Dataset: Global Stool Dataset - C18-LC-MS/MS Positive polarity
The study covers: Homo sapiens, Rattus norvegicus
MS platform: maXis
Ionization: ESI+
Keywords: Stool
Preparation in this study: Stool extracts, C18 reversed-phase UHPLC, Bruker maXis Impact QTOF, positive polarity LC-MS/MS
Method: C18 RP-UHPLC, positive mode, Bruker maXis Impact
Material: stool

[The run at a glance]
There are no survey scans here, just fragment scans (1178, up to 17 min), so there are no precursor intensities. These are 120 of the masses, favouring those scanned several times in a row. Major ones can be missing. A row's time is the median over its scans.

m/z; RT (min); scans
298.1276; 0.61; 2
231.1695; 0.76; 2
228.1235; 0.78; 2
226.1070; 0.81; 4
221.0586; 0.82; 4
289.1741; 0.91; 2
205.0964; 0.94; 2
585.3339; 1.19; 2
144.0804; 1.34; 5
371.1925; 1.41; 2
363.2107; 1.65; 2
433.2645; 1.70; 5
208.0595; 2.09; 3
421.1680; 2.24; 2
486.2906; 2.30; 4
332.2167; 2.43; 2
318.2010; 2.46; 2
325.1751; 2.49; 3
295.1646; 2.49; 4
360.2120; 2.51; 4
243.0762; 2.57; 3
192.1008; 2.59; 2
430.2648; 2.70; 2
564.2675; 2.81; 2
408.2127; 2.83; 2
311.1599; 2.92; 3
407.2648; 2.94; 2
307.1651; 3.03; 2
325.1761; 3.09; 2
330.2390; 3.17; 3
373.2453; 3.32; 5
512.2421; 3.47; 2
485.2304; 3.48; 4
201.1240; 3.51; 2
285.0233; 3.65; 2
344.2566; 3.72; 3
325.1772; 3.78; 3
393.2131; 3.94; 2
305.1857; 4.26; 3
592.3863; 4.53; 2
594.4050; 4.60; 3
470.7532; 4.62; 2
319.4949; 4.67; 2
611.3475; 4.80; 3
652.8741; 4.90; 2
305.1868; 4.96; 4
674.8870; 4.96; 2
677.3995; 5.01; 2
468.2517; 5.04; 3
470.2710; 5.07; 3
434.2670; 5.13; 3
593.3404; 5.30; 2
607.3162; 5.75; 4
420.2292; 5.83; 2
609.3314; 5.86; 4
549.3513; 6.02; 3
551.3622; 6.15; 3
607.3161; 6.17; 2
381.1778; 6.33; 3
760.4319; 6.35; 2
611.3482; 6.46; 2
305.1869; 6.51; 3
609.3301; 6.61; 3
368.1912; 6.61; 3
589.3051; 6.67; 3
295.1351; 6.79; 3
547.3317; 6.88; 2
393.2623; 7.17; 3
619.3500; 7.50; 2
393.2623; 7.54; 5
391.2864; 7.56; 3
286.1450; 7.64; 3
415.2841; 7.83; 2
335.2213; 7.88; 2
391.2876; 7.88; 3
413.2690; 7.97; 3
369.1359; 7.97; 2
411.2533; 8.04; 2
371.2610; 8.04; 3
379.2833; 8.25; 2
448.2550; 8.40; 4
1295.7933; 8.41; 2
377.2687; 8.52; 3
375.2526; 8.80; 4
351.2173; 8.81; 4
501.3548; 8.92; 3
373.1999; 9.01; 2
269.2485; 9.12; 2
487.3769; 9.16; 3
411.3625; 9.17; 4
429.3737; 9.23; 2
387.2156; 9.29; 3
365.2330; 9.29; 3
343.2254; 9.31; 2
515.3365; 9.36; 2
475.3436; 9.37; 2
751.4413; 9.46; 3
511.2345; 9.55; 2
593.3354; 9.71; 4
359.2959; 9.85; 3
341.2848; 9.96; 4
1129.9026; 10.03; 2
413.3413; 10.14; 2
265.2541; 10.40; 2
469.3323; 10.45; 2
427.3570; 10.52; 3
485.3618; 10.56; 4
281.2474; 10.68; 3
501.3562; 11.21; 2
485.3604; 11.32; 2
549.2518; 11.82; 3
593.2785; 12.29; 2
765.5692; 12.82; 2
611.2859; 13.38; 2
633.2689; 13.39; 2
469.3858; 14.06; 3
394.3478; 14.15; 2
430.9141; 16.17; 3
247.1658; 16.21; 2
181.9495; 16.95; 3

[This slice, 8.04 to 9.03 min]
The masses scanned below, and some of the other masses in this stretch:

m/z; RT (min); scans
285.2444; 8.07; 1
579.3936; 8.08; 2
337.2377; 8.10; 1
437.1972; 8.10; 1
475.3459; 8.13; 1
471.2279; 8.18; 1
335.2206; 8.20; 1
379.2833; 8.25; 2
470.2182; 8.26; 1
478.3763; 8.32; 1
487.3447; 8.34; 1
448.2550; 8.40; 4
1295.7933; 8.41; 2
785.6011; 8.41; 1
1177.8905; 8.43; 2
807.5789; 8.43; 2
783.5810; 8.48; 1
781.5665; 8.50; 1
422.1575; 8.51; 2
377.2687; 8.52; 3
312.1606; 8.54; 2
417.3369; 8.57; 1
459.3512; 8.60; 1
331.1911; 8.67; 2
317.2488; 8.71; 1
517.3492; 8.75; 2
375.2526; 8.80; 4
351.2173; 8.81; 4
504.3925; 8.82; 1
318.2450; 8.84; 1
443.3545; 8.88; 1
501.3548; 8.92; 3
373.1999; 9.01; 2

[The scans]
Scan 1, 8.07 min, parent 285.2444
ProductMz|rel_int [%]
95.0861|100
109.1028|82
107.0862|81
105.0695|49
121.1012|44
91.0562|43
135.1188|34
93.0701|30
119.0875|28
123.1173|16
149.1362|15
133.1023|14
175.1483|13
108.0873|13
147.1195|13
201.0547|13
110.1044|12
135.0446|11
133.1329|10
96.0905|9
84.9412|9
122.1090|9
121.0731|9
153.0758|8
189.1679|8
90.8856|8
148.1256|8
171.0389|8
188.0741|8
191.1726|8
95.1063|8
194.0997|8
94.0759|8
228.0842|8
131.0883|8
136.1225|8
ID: Ion formula C17H33O3+; adduct and structure open.
Fragment ions: 133.1023: C10H13+ | 123.1173: C9H15+ | 121.1012: C9H13+ | 109.1028: C8H13+ | 107.0862: C8H11+ | 105.0695: C8H9+ | 95.0861: C7H11+ | 93.0701: C7H9+

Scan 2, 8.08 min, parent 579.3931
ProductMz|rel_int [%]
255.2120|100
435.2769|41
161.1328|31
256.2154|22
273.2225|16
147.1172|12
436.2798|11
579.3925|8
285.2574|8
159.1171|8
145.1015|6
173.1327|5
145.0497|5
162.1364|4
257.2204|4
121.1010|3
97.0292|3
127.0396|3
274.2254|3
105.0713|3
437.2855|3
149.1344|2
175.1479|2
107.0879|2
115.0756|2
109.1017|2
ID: Level 3: C33H54O8 | [M+H]+ | Timosaponin a1 or isomer | CC1CCC2(OC1)OC1CC3C4CCC5CC(OC6OC(CO)C(O)C(O)C6O)CCC5(C)C4CCC3(C)C1C2C. (Lipids and lipid-like molecules > Steroids and steroid derivatives).
Fragment ions: 579.3925: precursor | 435.2769: C25H39O6+ | 285.2574: C21H33+ | 273.2225: C19H29O+ | 255.2120: C19H27+ | 173.1327: C13H17+ | 161.1328: C12H17+ | 159.1171: C12H15+ | 147.1172: C11H15+ | 145.1015: C11H13+ | 145.0497: C6H9O4+ | 127.0396: C6H7O3+ | 121.1010: C9H13+ | 115.0756: C6H11O2+ | 105.0713: C8H9+ | 97.0292: C5H5O2+

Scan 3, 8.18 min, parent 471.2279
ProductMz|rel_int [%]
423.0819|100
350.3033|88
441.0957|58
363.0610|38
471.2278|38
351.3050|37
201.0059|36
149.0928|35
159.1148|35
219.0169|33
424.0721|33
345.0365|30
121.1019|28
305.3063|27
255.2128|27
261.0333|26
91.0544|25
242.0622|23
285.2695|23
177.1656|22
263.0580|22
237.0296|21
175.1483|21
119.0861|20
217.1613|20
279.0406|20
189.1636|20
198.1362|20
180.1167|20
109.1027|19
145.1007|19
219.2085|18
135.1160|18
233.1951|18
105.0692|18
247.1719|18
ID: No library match. No formula scored well. Fragments with one fitting formula: 121.1019 C9H13+, 119.0861 C9H11+, 109.1027 C8H13+.

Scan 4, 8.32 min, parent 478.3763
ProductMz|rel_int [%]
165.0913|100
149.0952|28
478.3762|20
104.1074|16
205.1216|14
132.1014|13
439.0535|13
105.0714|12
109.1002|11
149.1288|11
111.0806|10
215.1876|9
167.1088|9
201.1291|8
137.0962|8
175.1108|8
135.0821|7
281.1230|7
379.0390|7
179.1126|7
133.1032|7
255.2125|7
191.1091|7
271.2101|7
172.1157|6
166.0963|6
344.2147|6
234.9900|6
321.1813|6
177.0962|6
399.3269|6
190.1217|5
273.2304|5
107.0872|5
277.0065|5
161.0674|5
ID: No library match. No formula scored well. Fragments with one fitting formula: 107.0872 C8H11+, 104.1074 C5H14NO+. Commonly read as 104.1074 (choline), though other structures fit.

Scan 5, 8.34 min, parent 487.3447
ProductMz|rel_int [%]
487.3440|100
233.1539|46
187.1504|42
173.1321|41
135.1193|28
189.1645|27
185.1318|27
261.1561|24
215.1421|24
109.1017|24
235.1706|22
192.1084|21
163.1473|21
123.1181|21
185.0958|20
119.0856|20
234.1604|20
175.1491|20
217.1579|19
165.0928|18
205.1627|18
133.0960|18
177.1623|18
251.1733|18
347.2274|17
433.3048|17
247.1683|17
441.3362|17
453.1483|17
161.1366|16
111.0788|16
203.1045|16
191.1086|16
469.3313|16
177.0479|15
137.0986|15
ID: Likely formula C30H46O5 ([M+H]+, ion C30H47O5+). Likely class: Prenol lipids.
Fragment ions: 487.3440: precursor | 469.3313: C30H45O4+ (loss of H2O) | 441.3362: C29H45O3+ (loss of CH2O2) | 247.1683: C16H23O2+ | 235.1706: C15H23O2+ | 233.1539: C15H21O2+ | 217.1579: C15H21O+ | 215.1421: C15H19O+ | 191.1086: C12H15O2+ | 189.1645: C14H21+ | 185.1318: C14H17+ | 185.0958: C13H13O+ | 177.1623: C13H21+ | 175.1491: C13H19+ | 173.1321: C13H17+ | 165.0928: C10H13O2+ | 163.1473: C12H19+ | 123.1181: C9H15+ | 119.0856: C9H11+ | 111.0788: C7H11O+ | 109.1017: C8H13+
Candidates for C30H46O5 [M+H]+, with the chance of each: CC1(C(=O)O)CCC2(C)CCC3(C)C(=CC(=O)C4C5(C)CC(O)C(O)C(C)(C)C5CCC43C)C2C1 0.09 | CC1CCC2(C(=O)O)CCC3(C)C(=CC(=O)C4C5(C)CC(O)C(O)C(C)(C)C5CCC43C)C2C1C 0.05 | CC1(C(=O)O)CCC2(C)CCC3(C)C(=CC(=O)C4C5(C)CCC(O)(O)C(C)(C)C5CCC43C)C2C1 0.04 | 28-Hydroxyglycyrrhetic acid, CC1(C(=O)O)CCC2(CO)CCC3(C)C(=CC(=O)C4C5(C)CCC(O)C(C)(C)C5CCC43C)C2C1 0.03 | other 0.79

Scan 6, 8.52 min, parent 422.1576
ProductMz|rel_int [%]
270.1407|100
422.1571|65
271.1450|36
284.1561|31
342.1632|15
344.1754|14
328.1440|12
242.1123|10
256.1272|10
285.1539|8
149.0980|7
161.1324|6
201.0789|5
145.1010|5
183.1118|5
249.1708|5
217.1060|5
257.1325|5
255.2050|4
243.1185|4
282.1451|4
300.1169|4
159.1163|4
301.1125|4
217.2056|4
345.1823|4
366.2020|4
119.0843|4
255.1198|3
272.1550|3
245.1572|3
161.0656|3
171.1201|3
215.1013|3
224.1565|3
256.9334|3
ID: Tentatively CC(C)c1nc(N(C)S(C)(=O)=O)nc(-c2ccc(F)cc2)c1C=CC1OCCO1 or a related isomer (C20H24FN3O4S, [M+H]+).
Fragment ions: 422.1571: precursor | 344.1754: C19H23FN3O2+ (loss of CH2O2S) | 328.1440: C18H19FN3O2+ (loss of C2H6O2S) | 284.1561: C17H19FN3+ | 183.1118: C9H15N2O2+

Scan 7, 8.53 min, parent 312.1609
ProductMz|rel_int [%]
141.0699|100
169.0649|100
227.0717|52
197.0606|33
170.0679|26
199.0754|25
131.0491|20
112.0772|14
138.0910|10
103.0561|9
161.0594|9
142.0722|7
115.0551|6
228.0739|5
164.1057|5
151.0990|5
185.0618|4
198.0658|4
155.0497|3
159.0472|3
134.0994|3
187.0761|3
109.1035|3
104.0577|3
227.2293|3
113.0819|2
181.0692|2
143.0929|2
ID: Likely Piperettine, O=C(C=CC=CC=Cc1ccc2c(c1)OCO2)N1CCCCC1 (C19H21NO3, [M+H]+). Likely class: Benzodioxoles.
Fragment ions: 227.0717: C14H11O3+ from *C(=O)C=CC=CC=Cc1ccc2c(c1)OCO2 | 199.0754: C13H11O2+ from *C=CC=CC=Cc1ccc2c(c1)OCO2 | 197.0606: C13H9O2+ | 185.0618: C12H9O2+ | 169.0649: C12H9O+ | 164.1057: C10H14NO+ from *C=CC=CC(=O)N1CCCCC1 | 161.0594: C10H9O2+ | 141.0699: C11H9+ | 138.0910: C8H12NO+ from *C=CC(=O)N1CCCCC1 | 131.0491: C9H7O+ | 115.0551: C9H7+ | 112.0772: C6H10NO+ from *C(=O)N1CCCCC1
Candidates for C19H21NO3 [M+H]+, with the chance of each: Piperettine, O=C(C=CC=CC=Cc1ccc2c(c1)OCO2)N1CCCCC1 0.71 | other 0.29

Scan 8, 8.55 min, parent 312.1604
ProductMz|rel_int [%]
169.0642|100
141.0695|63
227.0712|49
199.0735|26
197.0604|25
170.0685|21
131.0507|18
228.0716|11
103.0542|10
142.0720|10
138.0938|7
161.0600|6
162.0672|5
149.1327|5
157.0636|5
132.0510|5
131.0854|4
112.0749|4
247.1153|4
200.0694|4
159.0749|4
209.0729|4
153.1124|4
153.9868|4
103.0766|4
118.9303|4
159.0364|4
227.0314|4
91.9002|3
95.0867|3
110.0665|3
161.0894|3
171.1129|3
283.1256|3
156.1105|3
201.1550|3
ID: Ion formula C19H22NO3+; adduct and structure open. Likely class: Benzodioxoles.
Fragment ions: 227.0712: C14H11O3+ (loss of C5H11N) | 200.0694: C12H10NO2+ | 199.0735: C13H11O2+ | 197.0604: C13H9O2+ | 169.0642: C12H9O+ | 161.0600: C10H9O2+ | 157.0636: C11H9O+ | 149.1327: C11H17+ | 141.0695: C11H9+ | 131.0854: C10H11+ | 131.0507: C9H7O+ | 112.0749: C6H10NO+ | 103.0542: C8H7+

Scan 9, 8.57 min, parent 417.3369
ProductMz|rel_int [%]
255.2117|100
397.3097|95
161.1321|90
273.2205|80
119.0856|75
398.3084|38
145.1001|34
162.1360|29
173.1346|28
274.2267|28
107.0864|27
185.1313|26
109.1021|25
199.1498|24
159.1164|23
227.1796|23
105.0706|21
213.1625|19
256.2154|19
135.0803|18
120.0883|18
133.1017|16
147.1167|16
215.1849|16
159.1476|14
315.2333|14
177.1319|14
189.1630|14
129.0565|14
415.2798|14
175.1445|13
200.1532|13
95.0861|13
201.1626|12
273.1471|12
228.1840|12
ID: Likely Tigogenin, CC1CCC2(OC1)OC1CC3C4CCC5CC(O)CCC5(C)C4CCC3(C)C1C2C or a close isomer (C27H44O3, [M+H]+).
Fragment ions: 315.2333: C21H31O2+ | 273.2205: C19H29O+ | 255.2117: C19H27+ | 227.1796: C17H23+ | 213.1625: C16H21+ | 201.1626: C15H21+ | 199.1498: C15H19+ | 189.1630: C14H21+ | 185.1313: C14H17+ | 161.1321: C12H17+ | 159.1164: C12H15+ | 147.1167: C11H15+ | 145.1001: C11H13+ | 135.0803: C9H11O+ | 133.1017: C10H13+ | 129.0565: C6H9O3+ | 119.0856: C9H11+ | 109.1021: C8H13+ | 107.0864: C8H11+ | 105.0706: C8H9+ | 95.0861: C7H11+
Candidates for C27H44O3 [M+H]+, with the chance of each: Tigogenin, CC1CCC2(OC1)OC1CC3C4CCC5CC(O)CCC5(C)C4CCC3(C)C1C2C 0.27 | CC1=C(CCC(C)CO)OC2CC3C4CCC5CC(O)CCC5(C)C4CCC3(C)C12 0.13 | CC1CCC2(OC1)OC1CC3C4CCC5CCCCC5(C)C4CC(O)C3(C)C1C2C 0.11 | CC1CCC2(OC1)OC1CC3C4CCC5CCC(O)CC5(C)C4CCC3(C)C1C2C 0.09 | CC1COC2(CC3C(CC4C5CCC6CC(O)CCC6(C)C5CCC34C)O2)C(C)C1 0.08 | other 0.32

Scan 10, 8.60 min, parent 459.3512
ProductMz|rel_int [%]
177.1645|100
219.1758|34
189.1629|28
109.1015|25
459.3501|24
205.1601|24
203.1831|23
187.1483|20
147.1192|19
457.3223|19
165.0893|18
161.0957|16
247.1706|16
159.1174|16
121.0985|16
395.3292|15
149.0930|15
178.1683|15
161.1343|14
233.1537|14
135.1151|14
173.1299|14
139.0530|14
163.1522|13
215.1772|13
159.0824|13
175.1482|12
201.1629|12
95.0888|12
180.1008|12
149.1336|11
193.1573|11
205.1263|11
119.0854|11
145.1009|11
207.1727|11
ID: Likely formula C29H46O4 ([M+H]+, ion C29H47O4+). Likely class: Prenol lipids.
Fragment ions: 459.3501: precursor | 395.3292: C28H43O+ (loss of CH2O2 + H2O) | 247.1706: C16H23O2+ | 233.1537: C15H21O2+ | 219.1758: C15H23O+ | 215.1772: C16H23+ | 207.1727: C14H23O+ | 205.1601: C14H21O+ | 201.1629: C15H21+ | 193.1573: C13H21O+ | 189.1629: C14H21+ | 187.1483: C14H19+ | 177.1645: C13H21+ | 175.1482: C13H19+ | 165.0893: C10H13O2+ | 161.1343: C12H17+ | 161.0957: C11H13O+ | 159.1174: C12H15+ | 149.1336: C11H17+ | 145.1009: C11H13+ | 139.0530: C11H7+ | 119.0854: C9H11+ | 109.1015: C8H13+

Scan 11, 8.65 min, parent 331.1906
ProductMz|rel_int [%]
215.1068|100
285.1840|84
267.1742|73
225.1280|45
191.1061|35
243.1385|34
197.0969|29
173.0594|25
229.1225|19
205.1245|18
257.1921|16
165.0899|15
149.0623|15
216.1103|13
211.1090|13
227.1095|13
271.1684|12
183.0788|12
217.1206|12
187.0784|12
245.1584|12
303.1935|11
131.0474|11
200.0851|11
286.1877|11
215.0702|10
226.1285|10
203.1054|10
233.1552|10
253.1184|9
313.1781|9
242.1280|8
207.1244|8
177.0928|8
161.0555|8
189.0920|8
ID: Level 3: C20H26O4 | [M+H]+ | carnosol or isomer | CC(C)c1cc2c(c(O)c1O)C13CCCC(C)(C)C1CC2OC3=O. Class: Lipids and lipid-like molecules > Prenol lipids.
Fragment ions: 313.1781: C20H25O3+ (loss of H2O) | 303.1935: C19H27O3+ (loss of CO) | 285.1840: C19H25O2+ (loss of CH2O2) | 271.1684: C18H23O2+ (loss of C2H4O2) | 267.1742: C19H23O+ (loss of CH2O2 + H2O) | 257.1921: C18H25O+ (loss of C2H2O3) | 243.1385: C16H19O2+ (loss of C4H8O2) | 229.1225: C15H17O2+ | 225.1280: C16H17O+ | 217.1206: C14H17O2+ | 215.1068: C14H15O2+ | 205.1245: C13H17O2+ | 203.1054: C13H15O2+ | 197.0969: C14H13O+ | 191.1061: C12H15O2+ | 189.0920: C12H13O2+ | 183.0788: C13H11O+ | 173.0594: C11H9O2+ | 165.0899: C10H13O2+

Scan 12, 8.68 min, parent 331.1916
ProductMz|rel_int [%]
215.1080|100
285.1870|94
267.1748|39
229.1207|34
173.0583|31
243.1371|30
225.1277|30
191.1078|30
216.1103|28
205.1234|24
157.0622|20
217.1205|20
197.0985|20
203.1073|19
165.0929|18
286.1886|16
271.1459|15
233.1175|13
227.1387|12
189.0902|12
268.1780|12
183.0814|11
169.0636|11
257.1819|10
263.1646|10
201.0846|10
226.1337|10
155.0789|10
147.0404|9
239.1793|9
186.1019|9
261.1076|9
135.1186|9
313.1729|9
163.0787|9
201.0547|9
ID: [M+H]+ of C20H26O4. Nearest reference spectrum carnosol, C1C2OC(=O)C3(CCCC(C)(C)C13)c1c2cc(C(C)C)c(O)c1O; the fit is partial, so an isomer is as likely. Belongs to Lipids and lipid-like molecules > Prenol lipids.
Fragment ions: 285.1870: C19H25O2+ (loss of CH2O2) | 267.1748: C19H23O+ (loss of CH2O2 + H2O) | 243.1371: C16H19O2+ (loss of C4H8O2) | 239.1793: C18H23+ (loss of C2H4O4) | 229.1207: C15H17O2+ | 225.1277: C16H17O+ | 217.1205: C14H17O2+ | 215.1080: C14H15O2+ | 205.1234: C13H17O2+ | 203.1073: C13H15O2+ | 191.1078: C12H15O2+ | 189.0902: C12H13O2+ | 183.0814: C13H11O+ | 173.0583: C11H9O2+ | 169.0636: C12H9O+ | 165.0929: C10H13O2+

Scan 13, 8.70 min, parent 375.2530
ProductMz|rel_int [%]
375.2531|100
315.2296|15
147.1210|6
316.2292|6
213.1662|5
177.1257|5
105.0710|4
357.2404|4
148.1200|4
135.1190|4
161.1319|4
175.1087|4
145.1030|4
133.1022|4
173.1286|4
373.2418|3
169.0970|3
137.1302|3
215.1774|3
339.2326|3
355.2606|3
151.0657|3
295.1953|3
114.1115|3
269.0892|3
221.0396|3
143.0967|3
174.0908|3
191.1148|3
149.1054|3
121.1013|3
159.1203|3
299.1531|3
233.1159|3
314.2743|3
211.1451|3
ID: Ion formula probably C23H35O4+. This scan alone may not settle the call.

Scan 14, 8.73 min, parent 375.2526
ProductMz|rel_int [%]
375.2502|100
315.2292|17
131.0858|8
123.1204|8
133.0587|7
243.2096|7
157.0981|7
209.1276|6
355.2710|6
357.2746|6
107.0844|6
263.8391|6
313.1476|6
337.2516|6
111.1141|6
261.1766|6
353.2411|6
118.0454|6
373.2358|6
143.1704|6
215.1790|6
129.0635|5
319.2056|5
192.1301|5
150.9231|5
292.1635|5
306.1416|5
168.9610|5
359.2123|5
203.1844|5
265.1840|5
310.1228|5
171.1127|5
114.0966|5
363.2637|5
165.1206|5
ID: Ion formula probably C23H35O4+. This scan alone may not settle the call.

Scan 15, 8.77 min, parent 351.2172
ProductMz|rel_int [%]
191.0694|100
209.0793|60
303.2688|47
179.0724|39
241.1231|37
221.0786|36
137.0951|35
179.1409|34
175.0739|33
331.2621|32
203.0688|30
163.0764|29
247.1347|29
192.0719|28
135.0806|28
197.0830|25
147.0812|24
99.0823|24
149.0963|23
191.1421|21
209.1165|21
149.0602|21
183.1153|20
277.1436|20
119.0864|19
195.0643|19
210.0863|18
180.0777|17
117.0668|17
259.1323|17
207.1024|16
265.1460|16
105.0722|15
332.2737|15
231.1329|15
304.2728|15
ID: Ion formula C20H31O5+; adduct and structure open.
Fragment ions: 277.1436: C16H21O4+ (loss of C4H10O) | 265.1460: C15H21O4+ (loss of C5H10O) | 247.1347: C15H19O3+ | 221.0786: C12H13O4+ | 209.1165: C12H17O3+ | 209.0793: C11H13O4+ | 207.1024: C12H15O3+ | 197.0830: C10H13O4+ | 195.0643: C10H11O4+ | 191.1421: C13H19O+ | 191.0694: C11H11O3+ | 183.1153: C14H15+ | 175.0739: C11H11O2+ | 163.0764: C10H11O2+ | 149.0963: C10H13O+ | 149.0602: C9H9O2+ | 147.0812: C10H11O+ | 137.0951: C9H13O+ | 135.0806: C9H11O+ | 119.0864: C9H11+

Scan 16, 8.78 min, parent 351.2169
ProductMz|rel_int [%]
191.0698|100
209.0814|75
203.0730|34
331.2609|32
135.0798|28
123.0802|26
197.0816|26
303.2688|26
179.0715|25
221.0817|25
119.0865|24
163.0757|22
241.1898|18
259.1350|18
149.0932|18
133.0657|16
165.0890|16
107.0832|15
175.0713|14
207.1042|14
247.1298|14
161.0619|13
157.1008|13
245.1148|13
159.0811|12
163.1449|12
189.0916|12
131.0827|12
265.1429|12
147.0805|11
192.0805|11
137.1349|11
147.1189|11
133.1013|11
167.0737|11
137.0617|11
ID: Ion formula C20H31O5+; adduct and structure open.
Fragment ions: 265.1429: C15H21O4+ (loss of C5H10O) | 221.0817: C12H13O4+ | 209.0814: C11H13O4+ | 197.0816: C10H13O4+ | 191.0698: C11H11O3+ | 189.0916: C12H13O2+ | 179.0715: C10H11O3+ | 163.0757: C10H11O2+ | 159.0811: C11H11O+ | 157.1008: C12H13+ | 147.0805: C10H11O+ | 135.0798: C9H11O+ | 133.1013: C10H13+ | 133.0657: C9H9O+ | 123.0802: C8H11O+ | 119.0865: C9H11+

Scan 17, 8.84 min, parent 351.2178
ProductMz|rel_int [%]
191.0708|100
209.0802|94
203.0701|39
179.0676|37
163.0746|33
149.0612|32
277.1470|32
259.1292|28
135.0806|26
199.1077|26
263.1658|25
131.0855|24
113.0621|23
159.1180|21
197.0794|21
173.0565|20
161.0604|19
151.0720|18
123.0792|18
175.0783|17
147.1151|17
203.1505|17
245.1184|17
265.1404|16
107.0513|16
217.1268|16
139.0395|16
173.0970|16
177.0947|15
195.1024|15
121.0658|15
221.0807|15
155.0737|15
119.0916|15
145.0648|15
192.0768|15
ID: Ion formula C20H31O5+; adduct and structure open.
Fragment ions: 263.1658: C16H23O3+ (loss of C4H8O2) | 221.0807: C12H13O4+ | 209.0802: C11H13O4+ | 197.0794: C10H13O4+ | 195.1024: C11H15O3+ | 191.0708: C11H11O3+ | 173.0970: C12H13O+ | 163.0746: C10H11O2+ | 161.0604: C10H9O2+ | 159.1180: C12H15+ | 149.0612: C9H9O2+ | 147.1151: C11H15+ | 145.0648: C10H9O+ | 139.0395: C7H7O3+ | 135.0806: C9H11O+ | 131.0855: C10H11+ | 123.0792: C8H11O+ | 121.0658: C8H9O+

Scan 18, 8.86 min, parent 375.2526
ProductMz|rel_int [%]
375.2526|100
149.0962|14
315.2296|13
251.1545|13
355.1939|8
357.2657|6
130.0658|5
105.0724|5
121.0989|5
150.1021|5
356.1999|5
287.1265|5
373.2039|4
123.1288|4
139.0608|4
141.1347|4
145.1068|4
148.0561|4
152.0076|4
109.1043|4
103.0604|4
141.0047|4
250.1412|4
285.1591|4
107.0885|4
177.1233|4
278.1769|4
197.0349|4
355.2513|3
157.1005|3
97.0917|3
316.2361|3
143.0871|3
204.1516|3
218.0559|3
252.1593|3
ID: Ion formula probably C23H35O4+. This scan alone may not settle the call.

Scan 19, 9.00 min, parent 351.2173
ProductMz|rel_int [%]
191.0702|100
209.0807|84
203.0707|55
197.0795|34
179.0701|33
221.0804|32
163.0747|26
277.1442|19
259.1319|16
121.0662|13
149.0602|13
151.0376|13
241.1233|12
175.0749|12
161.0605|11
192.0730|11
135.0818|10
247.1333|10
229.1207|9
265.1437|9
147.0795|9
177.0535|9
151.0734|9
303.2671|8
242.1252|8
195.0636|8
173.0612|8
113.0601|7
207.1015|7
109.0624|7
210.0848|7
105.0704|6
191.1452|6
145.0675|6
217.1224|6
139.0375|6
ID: Likely formula C20H30O5 ([M+H]+, ion C20H31O5+).
Fragment ions: 277.1442: C16H21O4+ (loss of C4H10O) | 265.1437: C15H21O4+ (loss of C5H10O) | 247.1333: C15H19O3+ | 221.0804: C12H13O4+ | 217.1224: C14H17O2+ | 209.0807: C11H13O4+ | 207.1015: C12H15O3+ | 197.0795: C10H13O4+ | 195.0636: C10H11O4+ | 191.1452: C13H19O+ | 191.0702: C11H11O3+ | 179.0701: C10H11O3+ | 177.0535: C10H9O3+ | 175.0749: C11H11O2+ | 173.0612: C11H9O2+ | 163.0747: C10H11O2+ | 161.0605: C10H9O2+ | 151.0376: C8H7O3+ | 149.0602: C9H9O2+ | 147.0795: C10H11O+ | 139.0375: C7H7O3+ | 135.0818: C9H11O+ | 121.0662: C8H9O+ | 113.0601: C6H9O2+ | 105.0704: C8H9+
Candidates for C20H30O5 [M+H]+, with the chance of each: CC(C)=CCC(O)C1(O)C(O)=C(C(=O)C(C)C)C(=O)C1CC=C(C)C 0.13 | other 0.87

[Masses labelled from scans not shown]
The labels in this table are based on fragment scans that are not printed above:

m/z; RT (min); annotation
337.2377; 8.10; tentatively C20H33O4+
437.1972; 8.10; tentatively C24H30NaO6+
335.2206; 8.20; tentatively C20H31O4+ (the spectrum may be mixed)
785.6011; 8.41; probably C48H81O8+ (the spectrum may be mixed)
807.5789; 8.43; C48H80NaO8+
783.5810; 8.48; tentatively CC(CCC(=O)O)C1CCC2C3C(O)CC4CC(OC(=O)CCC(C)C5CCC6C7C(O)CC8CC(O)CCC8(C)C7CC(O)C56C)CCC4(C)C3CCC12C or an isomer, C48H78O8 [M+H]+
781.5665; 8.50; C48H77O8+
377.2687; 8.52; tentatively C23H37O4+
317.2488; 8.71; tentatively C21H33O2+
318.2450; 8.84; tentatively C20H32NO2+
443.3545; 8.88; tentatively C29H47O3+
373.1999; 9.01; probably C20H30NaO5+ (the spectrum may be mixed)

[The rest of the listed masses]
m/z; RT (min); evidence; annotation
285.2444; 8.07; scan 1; C17H33O3+
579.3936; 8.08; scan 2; tentatively Timosaponin a1 or an isomer, C33H54O8 [M+H]+
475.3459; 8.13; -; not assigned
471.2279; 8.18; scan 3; not assigned
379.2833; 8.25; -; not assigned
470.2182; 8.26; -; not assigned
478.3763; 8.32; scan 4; not assigned
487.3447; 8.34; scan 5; probably C30H46O5 [M+H]+
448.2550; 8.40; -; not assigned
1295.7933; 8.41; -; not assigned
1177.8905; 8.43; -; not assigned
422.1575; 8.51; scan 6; tentatively CC(C)c1nc(N(C)S(C)(=O)=O)nc(-c2ccc(F)cc2)c1C=CC1OCCO1 or an isomer, C20H24FN3O4S [M+H]+
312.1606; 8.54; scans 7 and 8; likely Piperettine, C19H21NO3 [M+H]+
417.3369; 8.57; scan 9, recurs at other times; likely Tigogenin or an isomer, C27H44O3 [M+H]+ (perhaps background, or a peak's tail)
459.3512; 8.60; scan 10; probably C29H46O4 [M+H]+
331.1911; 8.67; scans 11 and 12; tentatively carnosol or an isomer, C20H26O4 [M+H]+
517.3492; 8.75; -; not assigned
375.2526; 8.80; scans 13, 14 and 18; tentatively C23H35O4+
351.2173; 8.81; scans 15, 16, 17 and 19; probably C20H30O5 [M+H]+
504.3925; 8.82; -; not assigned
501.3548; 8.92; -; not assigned